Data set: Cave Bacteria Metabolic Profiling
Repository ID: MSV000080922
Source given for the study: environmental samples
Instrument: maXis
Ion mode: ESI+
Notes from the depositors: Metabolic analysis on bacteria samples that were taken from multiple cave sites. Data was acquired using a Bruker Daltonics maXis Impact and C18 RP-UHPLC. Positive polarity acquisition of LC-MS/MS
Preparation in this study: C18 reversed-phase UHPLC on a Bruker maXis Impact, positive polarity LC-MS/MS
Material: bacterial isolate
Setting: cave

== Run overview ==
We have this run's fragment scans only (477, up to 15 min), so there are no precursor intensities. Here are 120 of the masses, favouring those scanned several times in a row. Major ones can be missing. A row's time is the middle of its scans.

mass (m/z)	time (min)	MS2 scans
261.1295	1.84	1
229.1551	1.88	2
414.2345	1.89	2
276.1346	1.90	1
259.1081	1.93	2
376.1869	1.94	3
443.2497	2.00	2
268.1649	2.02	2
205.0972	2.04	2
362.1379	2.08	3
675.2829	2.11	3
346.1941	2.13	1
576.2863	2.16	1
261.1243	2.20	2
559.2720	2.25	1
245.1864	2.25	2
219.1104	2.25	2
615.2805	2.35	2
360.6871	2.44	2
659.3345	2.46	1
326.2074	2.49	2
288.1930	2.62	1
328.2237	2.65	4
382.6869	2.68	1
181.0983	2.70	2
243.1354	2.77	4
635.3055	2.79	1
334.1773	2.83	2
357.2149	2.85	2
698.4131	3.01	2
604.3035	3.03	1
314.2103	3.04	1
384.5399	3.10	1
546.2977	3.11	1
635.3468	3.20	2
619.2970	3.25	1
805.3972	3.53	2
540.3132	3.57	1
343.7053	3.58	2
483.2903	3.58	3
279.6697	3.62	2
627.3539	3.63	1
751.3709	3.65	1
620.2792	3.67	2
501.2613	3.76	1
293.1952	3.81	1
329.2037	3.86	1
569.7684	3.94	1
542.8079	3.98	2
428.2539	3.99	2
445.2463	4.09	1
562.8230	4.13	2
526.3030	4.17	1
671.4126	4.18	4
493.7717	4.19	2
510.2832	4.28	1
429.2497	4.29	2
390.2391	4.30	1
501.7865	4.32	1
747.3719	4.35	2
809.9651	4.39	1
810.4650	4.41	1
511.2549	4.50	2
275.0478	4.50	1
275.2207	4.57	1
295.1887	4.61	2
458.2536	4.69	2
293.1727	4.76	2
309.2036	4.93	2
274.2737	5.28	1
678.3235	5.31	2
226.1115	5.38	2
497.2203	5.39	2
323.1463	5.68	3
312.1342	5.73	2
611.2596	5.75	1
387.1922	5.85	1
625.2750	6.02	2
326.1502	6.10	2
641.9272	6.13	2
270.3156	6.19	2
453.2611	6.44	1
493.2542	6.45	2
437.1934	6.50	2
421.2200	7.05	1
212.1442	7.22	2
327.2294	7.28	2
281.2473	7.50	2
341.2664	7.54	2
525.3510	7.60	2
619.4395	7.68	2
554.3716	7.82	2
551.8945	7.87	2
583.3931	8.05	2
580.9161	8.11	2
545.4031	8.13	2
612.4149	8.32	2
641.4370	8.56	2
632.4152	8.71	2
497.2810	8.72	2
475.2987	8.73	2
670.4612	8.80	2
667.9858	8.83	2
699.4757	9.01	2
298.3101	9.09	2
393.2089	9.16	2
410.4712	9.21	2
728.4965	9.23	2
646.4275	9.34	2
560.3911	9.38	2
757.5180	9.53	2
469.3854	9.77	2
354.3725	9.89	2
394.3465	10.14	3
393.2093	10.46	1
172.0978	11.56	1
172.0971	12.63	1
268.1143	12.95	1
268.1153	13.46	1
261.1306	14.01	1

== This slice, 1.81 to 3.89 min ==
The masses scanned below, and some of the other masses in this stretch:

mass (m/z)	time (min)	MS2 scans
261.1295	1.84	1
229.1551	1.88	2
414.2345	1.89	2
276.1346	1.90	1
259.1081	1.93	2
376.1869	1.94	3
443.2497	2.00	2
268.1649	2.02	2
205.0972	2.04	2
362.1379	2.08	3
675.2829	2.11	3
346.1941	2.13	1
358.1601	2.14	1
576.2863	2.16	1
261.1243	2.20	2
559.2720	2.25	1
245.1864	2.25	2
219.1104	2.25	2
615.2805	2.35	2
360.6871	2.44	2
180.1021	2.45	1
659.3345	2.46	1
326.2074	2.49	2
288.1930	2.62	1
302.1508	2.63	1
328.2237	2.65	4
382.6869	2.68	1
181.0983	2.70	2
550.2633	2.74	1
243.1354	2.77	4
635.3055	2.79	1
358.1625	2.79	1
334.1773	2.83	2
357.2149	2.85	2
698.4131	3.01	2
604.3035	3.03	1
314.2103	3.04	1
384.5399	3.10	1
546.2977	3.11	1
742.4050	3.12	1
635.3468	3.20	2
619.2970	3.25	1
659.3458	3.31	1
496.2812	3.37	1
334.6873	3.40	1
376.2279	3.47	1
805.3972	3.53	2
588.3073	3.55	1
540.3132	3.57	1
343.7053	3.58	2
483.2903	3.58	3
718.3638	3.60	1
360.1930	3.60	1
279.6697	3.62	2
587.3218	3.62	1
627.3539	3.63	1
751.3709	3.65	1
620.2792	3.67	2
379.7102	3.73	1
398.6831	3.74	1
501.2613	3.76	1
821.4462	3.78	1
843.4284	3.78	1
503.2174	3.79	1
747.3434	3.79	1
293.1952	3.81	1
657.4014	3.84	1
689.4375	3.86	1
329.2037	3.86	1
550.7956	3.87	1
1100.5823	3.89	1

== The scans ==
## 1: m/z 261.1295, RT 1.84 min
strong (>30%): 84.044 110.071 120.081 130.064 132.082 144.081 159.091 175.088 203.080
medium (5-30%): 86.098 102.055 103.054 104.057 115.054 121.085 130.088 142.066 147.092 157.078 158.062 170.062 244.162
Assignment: Low-mass fragments fit 102.055 C4H8NO2+, 86.098 C5H12N+.

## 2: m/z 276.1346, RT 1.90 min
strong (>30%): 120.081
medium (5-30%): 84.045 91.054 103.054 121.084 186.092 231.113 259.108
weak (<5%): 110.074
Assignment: Tentatively Cyclo(S-Phe-S-Gln), NC(=O)CCC1NC(=O)C(Cc2ccccc2)NC1=O or a related isomer (C14H17N3O3, [M+H]+). (p = 0.66). Class: Carboxylic acids and derivatives.
Annotated peaks: 84.045 C4H6NO+ (C10H12N2O2 lost); 91.054 C7H7+ (C7H11N3O3 lost); 103.054 C8H7+ (C6H11N3O3 lost); 120.081 C8H10N+ (C6H8N2O3 lost); 186.092 C12H12NO+ (C2H6N2O2 lost); 231.113 C13H15N2O2+ (CH3NO lost); 259.108 C14H15N2O3+ (NH3 lost)

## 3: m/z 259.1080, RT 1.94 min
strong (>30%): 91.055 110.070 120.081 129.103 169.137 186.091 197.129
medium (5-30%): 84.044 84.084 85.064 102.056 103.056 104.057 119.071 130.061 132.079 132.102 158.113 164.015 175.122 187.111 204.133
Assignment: Elutes with scan 2, and together they fit one molecule, C14H17N3O3, as [M+H]+ there and [M+H-NH3]+ here. That would make the ion C14H15N2O3+.
Annotated peaks: 84.044 C4H6NO+ (C10H9NO2 lost); 85.064 C5H9O+ (C9H6N2O2 lost); 91.055 C7H7+ (C7H8N2O3 lost); 102.056 C4H8NO2+ (C10H7NO lost); 103.056 C8H7+ (C6H8N2O3 lost); 120.081 C8H10N+ (C6H5NO3 lost); 132.079 C9H10N+ (C5H5NO3 lost); 175.122 C11H15N2+ (C3O3 lost); 186.091 C12H12NO+ (C2H3NO2 lost); 187.111 C13H15O+ (CN2O2 lost)

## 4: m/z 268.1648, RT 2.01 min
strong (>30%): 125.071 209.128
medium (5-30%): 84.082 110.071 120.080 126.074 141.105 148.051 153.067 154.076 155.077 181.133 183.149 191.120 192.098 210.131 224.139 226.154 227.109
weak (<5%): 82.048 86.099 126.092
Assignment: Precursor loses C2H2O to 226.154. Low-mass fragments fit 84.082 C5H10N+. Tentative formulas, best first: C13H22N3O3+, score 0.38.

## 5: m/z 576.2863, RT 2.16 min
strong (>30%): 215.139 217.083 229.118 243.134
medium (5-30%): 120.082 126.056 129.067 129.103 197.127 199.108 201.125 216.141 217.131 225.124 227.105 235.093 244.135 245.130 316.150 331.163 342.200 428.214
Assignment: Likely formula C24H41N5O11 ([M+H]+, ion C24H42N5O11+). (p = 0.95).
Annotated peaks: 120.082 C8H10N+; 126.056 C6H8NO2+; 129.067 C5H9N2O2+; 129.103 C6H13N2O+; 197.127 C10H17N2O2+; 199.108 C9H15N2O3+; 201.125 C9H17N2O3+; 215.139 C10H19N2O3+; 217.083 C8H13N2O5+; 217.131 C8H17N4O3+; 225.124 C11H17N2O3+; 229.118 C10H17N2O4+; 235.093 C8H15N2O6+; 243.134 C11H19N2O4+; 245.130 C14H17N2O2+

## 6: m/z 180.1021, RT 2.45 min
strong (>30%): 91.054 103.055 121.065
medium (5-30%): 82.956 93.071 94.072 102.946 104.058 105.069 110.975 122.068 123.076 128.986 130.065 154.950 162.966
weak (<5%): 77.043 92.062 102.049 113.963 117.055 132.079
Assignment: Composition C10H14NO2+; not identified further. (p = 1.00).
Annotated peaks: 91.054 C7H7+ (C3H7NO2 lost); 93.071 C7H9+ (C3H5NO2 lost); 103.055 C8H7+ (C2H7NO2 lost); 105.069 C8H9+ (C2H5NO2 lost); 121.065 C8H9O+ (C2H5NO lost); 130.065 C9H8N+; 132.079 C9H10N+ (CH4O2 lost)

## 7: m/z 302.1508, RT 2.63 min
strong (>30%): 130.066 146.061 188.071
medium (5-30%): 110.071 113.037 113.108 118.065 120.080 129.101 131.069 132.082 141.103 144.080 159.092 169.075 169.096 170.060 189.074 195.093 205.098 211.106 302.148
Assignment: Likely formula C16H19N3O3 ([M+H]+, ion C16H20N3O3+). (p = 0.72).
Annotated peaks: 110.071 C5H8N3+ (C11H12O3 lost); 113.037 C4H5N2O2+ (C12H15NO lost); 113.108 C6H13N2+ (C10H7NO3 lost); 118.065 C8H8N+ (C8H12N2O3 lost); 120.080 C8H10N+ (C8H10N2O3 lost); 129.101 C6H13N2O+ (C10H7NO2 lost); 130.066 C9H8N+ (C7H12N2O3 lost); 132.082 C9H10N+ (C7H10N2O3 lost); 141.103 C7H13N2O+ (C9H7NO2 lost); 144.080 C10H10N+ (C6H10N2O3 lost); 146.061 C9H8NO+ (C7H12N2O2 lost); 159.092 C10H11N2+ (C6H9NO3 lost); 169.075 C11H9N2+ (C5H11NO3 lost); 169.096 C8H13N2O2+ (C8H7NO lost); 170.060 C11H8NO+ (C5H12N2O2 lost); 188.071 C11H10NO2+ (C5H10N2O lost); 195.093 C13H11N2+ (C3H9NO3 lost); 205.098 C11H13N2O2+ (C5H7NO lost); 211.106 C10H15N2O3+ (C6H5N lost); 302.148 C16H20N3O3+ (precursor)
Structure candidates for C16H19N3O3 [M+H]+, most likely first: 0.37 prolyltryptophan, O=C(O)C(Cc1c[nH]c2ccccc12)NC(=O)C1CCCN1; 0.63 not listed

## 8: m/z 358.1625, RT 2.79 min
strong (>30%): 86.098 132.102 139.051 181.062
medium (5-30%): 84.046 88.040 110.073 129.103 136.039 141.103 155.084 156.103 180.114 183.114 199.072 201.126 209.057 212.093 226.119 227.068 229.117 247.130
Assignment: Composition C15H24N3O7+; not identified further. (p = 0.94).
Annotated peaks: 84.046 C4H6NO+; 86.098 C5H12N+; 88.040 C3H6NO2+; 129.103 C6H13N2O+; 132.102 C6H14NO2+; 136.039 C7H6NO2+; 139.051 C6H7N2O2+; 141.103 C7H13N2O+; 155.084 C12H11+; 156.103 C8H14NO2+; 180.114 C9H14N3O+ (C6H10O6 lost); 181.062 C8H9N2O3+ (C7H15NO4 lost); 183.114 C9H15N2O2+ (C6H9NO5 lost); 199.072 C8H11N2O4+ (C7H13NO3 lost); 209.057 C9H9N2O4+ (C6H15NO3 lost); 212.093 C10H14NO4+ (C5H10N2O3 lost); 226.119 C10H16N3O3+ (C5H8O4 lost); 227.068 C9H11N2O5+ (C6H13NO2 lost); 229.117 C10H17N2O4+ (C5H7NO3 lost); 247.130 C10H19N2O5+ (C5H5NO2 lost)

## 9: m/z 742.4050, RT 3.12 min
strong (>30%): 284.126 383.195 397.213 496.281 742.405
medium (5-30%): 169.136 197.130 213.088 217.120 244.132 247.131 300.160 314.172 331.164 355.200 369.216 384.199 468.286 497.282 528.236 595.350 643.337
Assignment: Tentatively CCC(C)C(NC(=O)C(CCC(=O)O)NC(=O)CNC(=O)C1CCCN1C(=O)C(N)C(C)C)C(=O)NC(C(=O)NC(CCC(=O)O)C(=O)O)C(C)C or a related isomer (C33H55N7O12, [M+H]+). (p = 0.60).
Annotated peaks: 197.130 C10H17N2O2+; 742.405 C33H56N7O12+ (precursor)

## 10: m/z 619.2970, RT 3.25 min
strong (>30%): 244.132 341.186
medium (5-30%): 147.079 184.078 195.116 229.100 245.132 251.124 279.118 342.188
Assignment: Likely formula C29H42N6O7S ([M+H]+, ion C29H43N6O7S+). (p = 0.94). Class: Polypeptides.
Annotated peaks: 184.078 C9H14NOS+
Structure candidates for C29H42N6O7S [M+H]+, most likely first: 0.22 CSCCC(N)C(=O)NC(Cc1ccccc1)C(=O)N1CCCC1C(=O)N1CCCC1C(=O)NC(CCC(N)=O)C(=O)O (in silico); 0.78 not listed

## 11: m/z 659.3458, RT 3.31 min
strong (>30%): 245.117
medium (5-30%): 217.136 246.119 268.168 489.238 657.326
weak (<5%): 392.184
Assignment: [M+H]+ of C32H46N6O9; probably CC(NC(=O)C(N)C(C)C)C(=O)N1CCCC1C(=O)NC(Cc1ccccc1)C(=O)N1CCCC1C(=O)NC(CCC(=O)O)C(=O)O or a near isomer. (p = 0.80). Class: Carboxylic acids and derivatives.
Annotated peaks: 217.136 C13H17N2O+

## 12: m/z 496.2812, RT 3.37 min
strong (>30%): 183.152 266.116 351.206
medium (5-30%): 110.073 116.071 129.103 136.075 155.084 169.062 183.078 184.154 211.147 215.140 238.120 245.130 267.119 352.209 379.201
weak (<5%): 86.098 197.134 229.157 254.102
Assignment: Likely formula C23H37N5O7 ([M+H]+, ion C23H38N5O7+). (p = 0.96). Class: Polypeptides.
Annotated peaks: 86.098 C5H12N+; 116.071 C5H10NO2+; 129.103 C6H13N2O+; 136.075 C8H10NO+; 155.084 C12H11+; 169.062 C7H9N2O3+; 183.078 C8H11N2O3+; 197.134 C15H17+; 215.140 C10H19N2O3+
Structure candidates for C23H37N5O7 [M+H]+, most likely first: 0.15 CCC(C)C(NC(=O)C1CCCN1C(=O)CNC(=O)C1CCC(=O)N1)C(=O)NC(C(=O)O)C(C)C (in silico); 0.04 CC(C)CC(NC(=O)C1CCCN1C(=O)CNC(=O)C1CCC(=O)N1)C(=O)NC(C(=O)O)C(C)C (in silico); 0.81 not listed

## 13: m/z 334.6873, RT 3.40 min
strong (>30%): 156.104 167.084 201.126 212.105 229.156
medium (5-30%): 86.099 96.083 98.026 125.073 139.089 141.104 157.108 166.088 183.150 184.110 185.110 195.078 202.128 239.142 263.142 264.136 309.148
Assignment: Low-mass fragments fit 125.073 C6H9N2O+.

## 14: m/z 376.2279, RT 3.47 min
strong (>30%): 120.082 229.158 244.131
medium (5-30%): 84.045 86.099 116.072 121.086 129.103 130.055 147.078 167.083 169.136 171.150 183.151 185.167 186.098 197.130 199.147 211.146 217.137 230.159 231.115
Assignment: Low-mass fragments fit 116.072 C5H10NO2+.

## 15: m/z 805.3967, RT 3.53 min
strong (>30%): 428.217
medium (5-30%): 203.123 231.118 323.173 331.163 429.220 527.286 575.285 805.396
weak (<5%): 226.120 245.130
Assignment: Best ion formula, uncertain: C37H57N8O10S+. (p = 0.56).
Annotated peaks: 203.123 C9H19N2OS+; 805.396 C37H57N8O10S+ (precursor)

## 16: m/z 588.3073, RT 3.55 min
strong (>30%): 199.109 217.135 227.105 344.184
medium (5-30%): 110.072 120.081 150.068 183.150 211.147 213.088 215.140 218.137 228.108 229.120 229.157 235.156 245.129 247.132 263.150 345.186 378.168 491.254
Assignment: Likely formula C29H41N5O8 ([M+H]+, ion C29H42N5O8+). (p = 0.76).
Annotated peaks: 110.072 C5H8N3+; 120.081 C8H10N+; 183.150 C10H19N2O+; 199.109 C9H15N2O3+; 213.088 C9H13N2O4+; 215.140 C10H19N2O3+; 217.135 C13H17N2O+; 245.129 C14H17N2O2+; 247.132 C15H19O3+; 491.254 C24H35N4O7+ (C5H7NO lost)
Structure candidates for C29H41N5O8 [M+H]+, most likely first: 0.22 CC(C)C(NC(=O)C(CCC(=O)O)NC(=O)C1CCCN1C(=O)C(Cc1ccccc1)NC(=O)C1CCCN1)C(=O)O (in silico); 0.78 not listed

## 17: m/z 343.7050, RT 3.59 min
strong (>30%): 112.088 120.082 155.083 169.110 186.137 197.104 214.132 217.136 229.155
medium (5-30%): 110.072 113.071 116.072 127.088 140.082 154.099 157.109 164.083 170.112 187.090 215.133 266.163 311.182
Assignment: Low-mass fragments fit 116.072 C5H10NO2+.

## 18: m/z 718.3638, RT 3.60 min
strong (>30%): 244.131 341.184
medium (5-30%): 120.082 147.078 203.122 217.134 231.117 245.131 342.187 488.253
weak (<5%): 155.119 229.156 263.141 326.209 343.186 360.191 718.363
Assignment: Best ion formula, uncertain: C34H52N7O8S+. (p = 0.58).
Annotated peaks: 120.082 C8H10N+; 147.078 C5H11N2O3+; 155.119 C8H15N2O+; 203.122 C9H19N2OS+; 217.134 C13H17N2O+; 718.363 C34H52N7O8S+ (precursor)

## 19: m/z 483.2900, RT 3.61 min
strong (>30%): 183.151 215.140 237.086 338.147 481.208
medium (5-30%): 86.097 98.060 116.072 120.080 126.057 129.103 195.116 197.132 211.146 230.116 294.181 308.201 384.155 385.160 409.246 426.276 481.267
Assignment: Low-mass fragments fit 126.057 C6H8NO2+, 116.072 C5H10NO2+, 86.097 C5H12N+.

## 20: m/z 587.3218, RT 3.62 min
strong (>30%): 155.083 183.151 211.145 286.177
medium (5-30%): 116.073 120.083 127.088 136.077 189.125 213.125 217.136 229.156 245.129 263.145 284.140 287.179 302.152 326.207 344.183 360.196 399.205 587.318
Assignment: Likely formula C29H42N6O7 ([M+H]+, ion C29H43N6O7+). (p = 0.87). Class: Polypeptides. A better scan would help confirm this.
Annotated peaks: 116.073 C5H10NO2+; 127.088 C6H11N2O+; 136.077 C8H10NO+; 155.083 C7H11N2O2+; 183.151 C10H19N2O+; 211.145 C11H19N2O2+; 217.136 C13H17N2O+; 245.129 C14H17N2O2+; 587.318 C29H43N6O7+ (precursor)

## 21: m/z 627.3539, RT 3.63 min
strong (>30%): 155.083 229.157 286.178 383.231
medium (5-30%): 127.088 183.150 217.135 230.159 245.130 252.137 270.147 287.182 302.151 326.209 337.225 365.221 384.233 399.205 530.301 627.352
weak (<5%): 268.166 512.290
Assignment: Likely formula C32H46N6O7 ([M+H]+, ion C32H47N6O7+). (p = 0.90). Class: Polypeptides. A better scan would help confirm this.
Annotated peaks: 127.088 C6H11N2O+; 155.083 C7H11N2O2+; 183.150 C10H19N2O+; 217.135 C13H17N2O+; 268.166 C13H22N3O3+; 399.205 C21H27N4O4+; 512.290 C27H38N5O5+ (C5H9NO2 lost); 530.301 C27H40N5O6+ (C5H7NO lost); 627.352 C32H47N6O7+ (precursor)
Structure candidates for C32H46N6O7 [M+H]+, most likely first: 0.18 Isoleucine, L-prolyl-phenylalanyl-prolylglycyl-prolyl-, CCC(C)C(NC(=O)C1CCCN1C(=O)CNC(=O)C1CCCN1C(=O)C(Cc1ccccc1)NC(=O)C1CCCN1)C(=O)O; 0.04 CC(C)CC(NC(=O)C1CCCN1C(=O)CNC(=O)C1CCCN1C(=O)C(N)Cc1ccccc1)C(=O)N1CCCC1C(=O)O (in silico); 0.78 not listed

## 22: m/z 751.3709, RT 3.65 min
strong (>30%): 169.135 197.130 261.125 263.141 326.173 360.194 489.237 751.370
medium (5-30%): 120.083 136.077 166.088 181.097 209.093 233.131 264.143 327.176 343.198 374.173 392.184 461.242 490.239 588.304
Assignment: [M+H]+ of C38H50N6O10; probably CC(C)C(NC(=O)C1CCCN1C(=O)C(N)Cc1ccc(O)cc1)C(=O)NC(CCC(=O)O)C(=O)N1CCCC1C(=O)NC(Cc1ccccc1)C(=O)O or a near isomer. (p = 0.77). Class: Carboxylic acids and derivatives.
Annotated peaks: 136.077 C8H10NO+; 166.088 C9H12NO2+; 169.135 C9H17N2O+; 181.097 C9H13N2O2+; 209.093 C10H13N2O3+; 751.370 C38H51N6O10+ (precursor)

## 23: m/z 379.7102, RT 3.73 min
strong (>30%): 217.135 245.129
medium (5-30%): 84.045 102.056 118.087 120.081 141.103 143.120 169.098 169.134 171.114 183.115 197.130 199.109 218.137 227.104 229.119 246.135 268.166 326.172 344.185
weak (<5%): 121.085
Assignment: Low-mass fragments fit 143.120 C7H15N2O+, 118.087 C5H12NO2+, 102.056 C4H8NO2+, 84.045 C4H6NO+.

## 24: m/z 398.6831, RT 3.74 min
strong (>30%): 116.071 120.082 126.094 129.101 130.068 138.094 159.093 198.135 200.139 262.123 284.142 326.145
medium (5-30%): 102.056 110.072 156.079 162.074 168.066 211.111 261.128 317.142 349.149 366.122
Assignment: Low-mass fragments fit 116.071 C5H10NO2+, 102.056 C4H8NO2+.

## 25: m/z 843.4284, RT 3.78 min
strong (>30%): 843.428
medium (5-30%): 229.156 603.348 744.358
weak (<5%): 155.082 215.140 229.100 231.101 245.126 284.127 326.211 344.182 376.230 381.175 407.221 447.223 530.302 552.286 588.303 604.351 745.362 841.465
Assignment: Likely formula C38H60N8O12 ([M+Na]+, ion C38H60N8NaO12+). Another ion of the same compound would help confirm this. (p = 0.83)

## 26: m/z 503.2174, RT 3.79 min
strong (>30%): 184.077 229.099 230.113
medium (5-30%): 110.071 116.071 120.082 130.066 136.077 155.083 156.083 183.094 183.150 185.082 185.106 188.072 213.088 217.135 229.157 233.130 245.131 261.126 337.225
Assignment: Low-mass fragments fit 116.071 C5H10NO2+.

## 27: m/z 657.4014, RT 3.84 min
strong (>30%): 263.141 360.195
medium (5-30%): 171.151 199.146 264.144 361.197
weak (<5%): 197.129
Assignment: [M+H]+ of C34H52N6O7; probably CC(C)C(N)C(=O)NC(C(=O)NC(C(=O)N1CCCC1C(=O)N1CCCC1C(=O)NC(Cc1ccccc1)C(=O)O)C(C)C)C(C)C or a near isomer. (p = 0.72). Class: Polypeptides.
Annotated peaks: 171.151 C9H19N2O+; 197.129 C10H17N2O2+; 199.146 C10H19N2O2+

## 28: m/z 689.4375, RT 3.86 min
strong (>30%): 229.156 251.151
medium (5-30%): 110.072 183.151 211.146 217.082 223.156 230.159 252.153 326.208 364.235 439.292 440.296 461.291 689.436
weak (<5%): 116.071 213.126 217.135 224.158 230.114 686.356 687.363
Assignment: Likely formula C34H56N8O7 ([M+H]+, ion C34H57N8O7+). (p = 0.95).
Annotated peaks: 110.072 C5H8N3+; 116.071 C5H10NO2+; 183.151 C10H19N2O+; 211.146 C11H19N2O2+; 217.135 C13H17N2O+; 229.156 C11H21N2O3+; 689.436 C34H57N8O7+ (precursor)
Structure candidates for C34H56N8O7 [M+H]+, most likely first: 0.28 CC(C)CC(NC(=O)C1CCCN1C(=O)C(CC(C)C)NC(=O)C1CCCN1C(=O)C(CC(C)C)NC(=O)C(N)Cc1cnc[nH]1)C(=O)O; 0.72 not listed

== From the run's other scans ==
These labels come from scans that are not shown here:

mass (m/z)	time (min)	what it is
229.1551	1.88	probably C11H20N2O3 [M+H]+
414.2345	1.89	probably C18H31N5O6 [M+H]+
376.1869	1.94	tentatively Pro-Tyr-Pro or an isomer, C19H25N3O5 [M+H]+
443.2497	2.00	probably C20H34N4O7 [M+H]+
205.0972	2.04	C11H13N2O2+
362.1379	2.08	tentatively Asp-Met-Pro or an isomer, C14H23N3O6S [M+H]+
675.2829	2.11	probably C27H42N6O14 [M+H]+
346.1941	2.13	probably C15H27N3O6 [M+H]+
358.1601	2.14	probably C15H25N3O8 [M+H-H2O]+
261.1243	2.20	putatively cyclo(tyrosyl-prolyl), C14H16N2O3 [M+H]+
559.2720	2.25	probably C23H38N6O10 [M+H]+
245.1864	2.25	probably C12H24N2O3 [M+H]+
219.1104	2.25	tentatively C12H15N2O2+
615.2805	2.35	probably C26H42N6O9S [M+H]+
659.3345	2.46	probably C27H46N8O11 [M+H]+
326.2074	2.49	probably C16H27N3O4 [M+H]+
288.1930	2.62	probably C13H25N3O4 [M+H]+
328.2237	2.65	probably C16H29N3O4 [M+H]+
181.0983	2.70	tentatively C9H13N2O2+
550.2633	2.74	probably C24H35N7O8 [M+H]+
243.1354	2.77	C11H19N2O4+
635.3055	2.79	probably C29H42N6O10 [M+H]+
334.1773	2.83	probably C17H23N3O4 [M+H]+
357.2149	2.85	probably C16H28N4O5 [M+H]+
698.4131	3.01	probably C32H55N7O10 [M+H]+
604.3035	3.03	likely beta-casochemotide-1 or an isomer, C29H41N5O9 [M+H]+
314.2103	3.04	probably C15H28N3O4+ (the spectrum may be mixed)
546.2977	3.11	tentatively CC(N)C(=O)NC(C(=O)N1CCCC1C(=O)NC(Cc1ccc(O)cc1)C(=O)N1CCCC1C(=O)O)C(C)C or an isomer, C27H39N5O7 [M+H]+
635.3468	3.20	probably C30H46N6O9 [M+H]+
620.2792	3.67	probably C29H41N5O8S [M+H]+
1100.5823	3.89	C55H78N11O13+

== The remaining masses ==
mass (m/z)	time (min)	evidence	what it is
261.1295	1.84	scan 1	unassigned
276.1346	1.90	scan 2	tentatively Cyclo(S-Phe-S-Gln) or an isomer, C14H17N3O3 [M+H]+
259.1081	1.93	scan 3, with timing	probably [M+H-NH3]+ of the molecule that gives 276.1346 (tentatively Cyclo(S-Phe-S-Gln) or an isomer)
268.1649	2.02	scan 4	unassigned
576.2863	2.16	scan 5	probably C24H41N5O11 [M+H]+
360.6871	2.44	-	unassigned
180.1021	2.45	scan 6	C10H14NO2+
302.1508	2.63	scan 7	probably C16H19N3O3 [M+H]+
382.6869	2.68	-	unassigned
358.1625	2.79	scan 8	C15H24N3O7+
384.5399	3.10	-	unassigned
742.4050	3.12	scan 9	tentatively CCC(C)C(NC(=O)C(CCC(=O)O)NC(=O)CNC(=O)C1CCCN1C(=O)C(N)C(C)C)C(=O)NC(C(=O)NC(CCC(=O)O)C(=O)O)C(C)C or an isomer, C33H55N7O12 [M+H]+
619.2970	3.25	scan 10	probably C29H42N6O7S [M+H]+
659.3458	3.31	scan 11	likely CC(NC(=O)C(N)C(C)C)C(=O)N1CCCC1C(=O)NC(Cc1ccccc1)C(=O)N1CCCC1C(=O)NC(CCC(=O)O)C(=O)O or an isomer, C32H46N6O9 [M+H]+
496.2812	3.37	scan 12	probably C23H37N5O7 [M+H]+
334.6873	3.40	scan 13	unassigned
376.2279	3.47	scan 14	unassigned
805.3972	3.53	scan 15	tentatively C37H57N8O10S+
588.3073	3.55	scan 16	probably C29H41N5O8 [M+H]+
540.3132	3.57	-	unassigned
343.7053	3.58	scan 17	unassigned
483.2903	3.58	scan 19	unassigned
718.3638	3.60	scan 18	tentatively C34H52N7O8S+
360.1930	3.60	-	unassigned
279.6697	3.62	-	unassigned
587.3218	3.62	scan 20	probably C29H42N6O7 [M+H]+
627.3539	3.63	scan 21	probably C32H46N6O7 [M+H]+
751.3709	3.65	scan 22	likely CC(C)C(NC(=O)C1CCCN1C(=O)C(N)Cc1ccc(O)cc1)C(=O)NC(CCC(=O)O)C(=O)N1CCCC1C(=O)NC(Cc1ccccc1)C(=O)O or an isomer, C38H50N6O10 [M+H]+
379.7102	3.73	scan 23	unassigned
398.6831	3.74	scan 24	unassigned
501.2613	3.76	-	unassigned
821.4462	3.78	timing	probably [M+H]+ of the molecule that gives 843.4284 (C38H60N8O12)
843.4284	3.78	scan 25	probably C38H60N8O12 [M+Na]+
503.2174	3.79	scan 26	unassigned
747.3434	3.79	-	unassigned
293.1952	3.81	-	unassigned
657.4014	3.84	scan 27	likely CC(C)C(N)C(=O)NC(C(=O)NC(C(=O)N1CCCC1C(=O)N1CCCC1C(=O)NC(Cc1ccccc1)C(=O)O)C(C)C)C(C)C or an isomer, C34H52N6O7 [M+H]+
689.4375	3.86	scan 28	probably C34H56N8O7 [M+H]+
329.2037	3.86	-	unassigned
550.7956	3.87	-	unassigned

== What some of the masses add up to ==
- At 1.90 min, 2 masses probably come from one molecule, tentatively Cyclo(S-Phe-S-Gln) or an isomer (C14H17N3O3): 276.1346 [M+H]+ and 259.1081 [M+H-NH3]+.
- At 3.78 min, 2 masses probably come from one molecule, C38H60N8O12: 843.4284 [M+Na]+ and 821.4462 [M+H]+.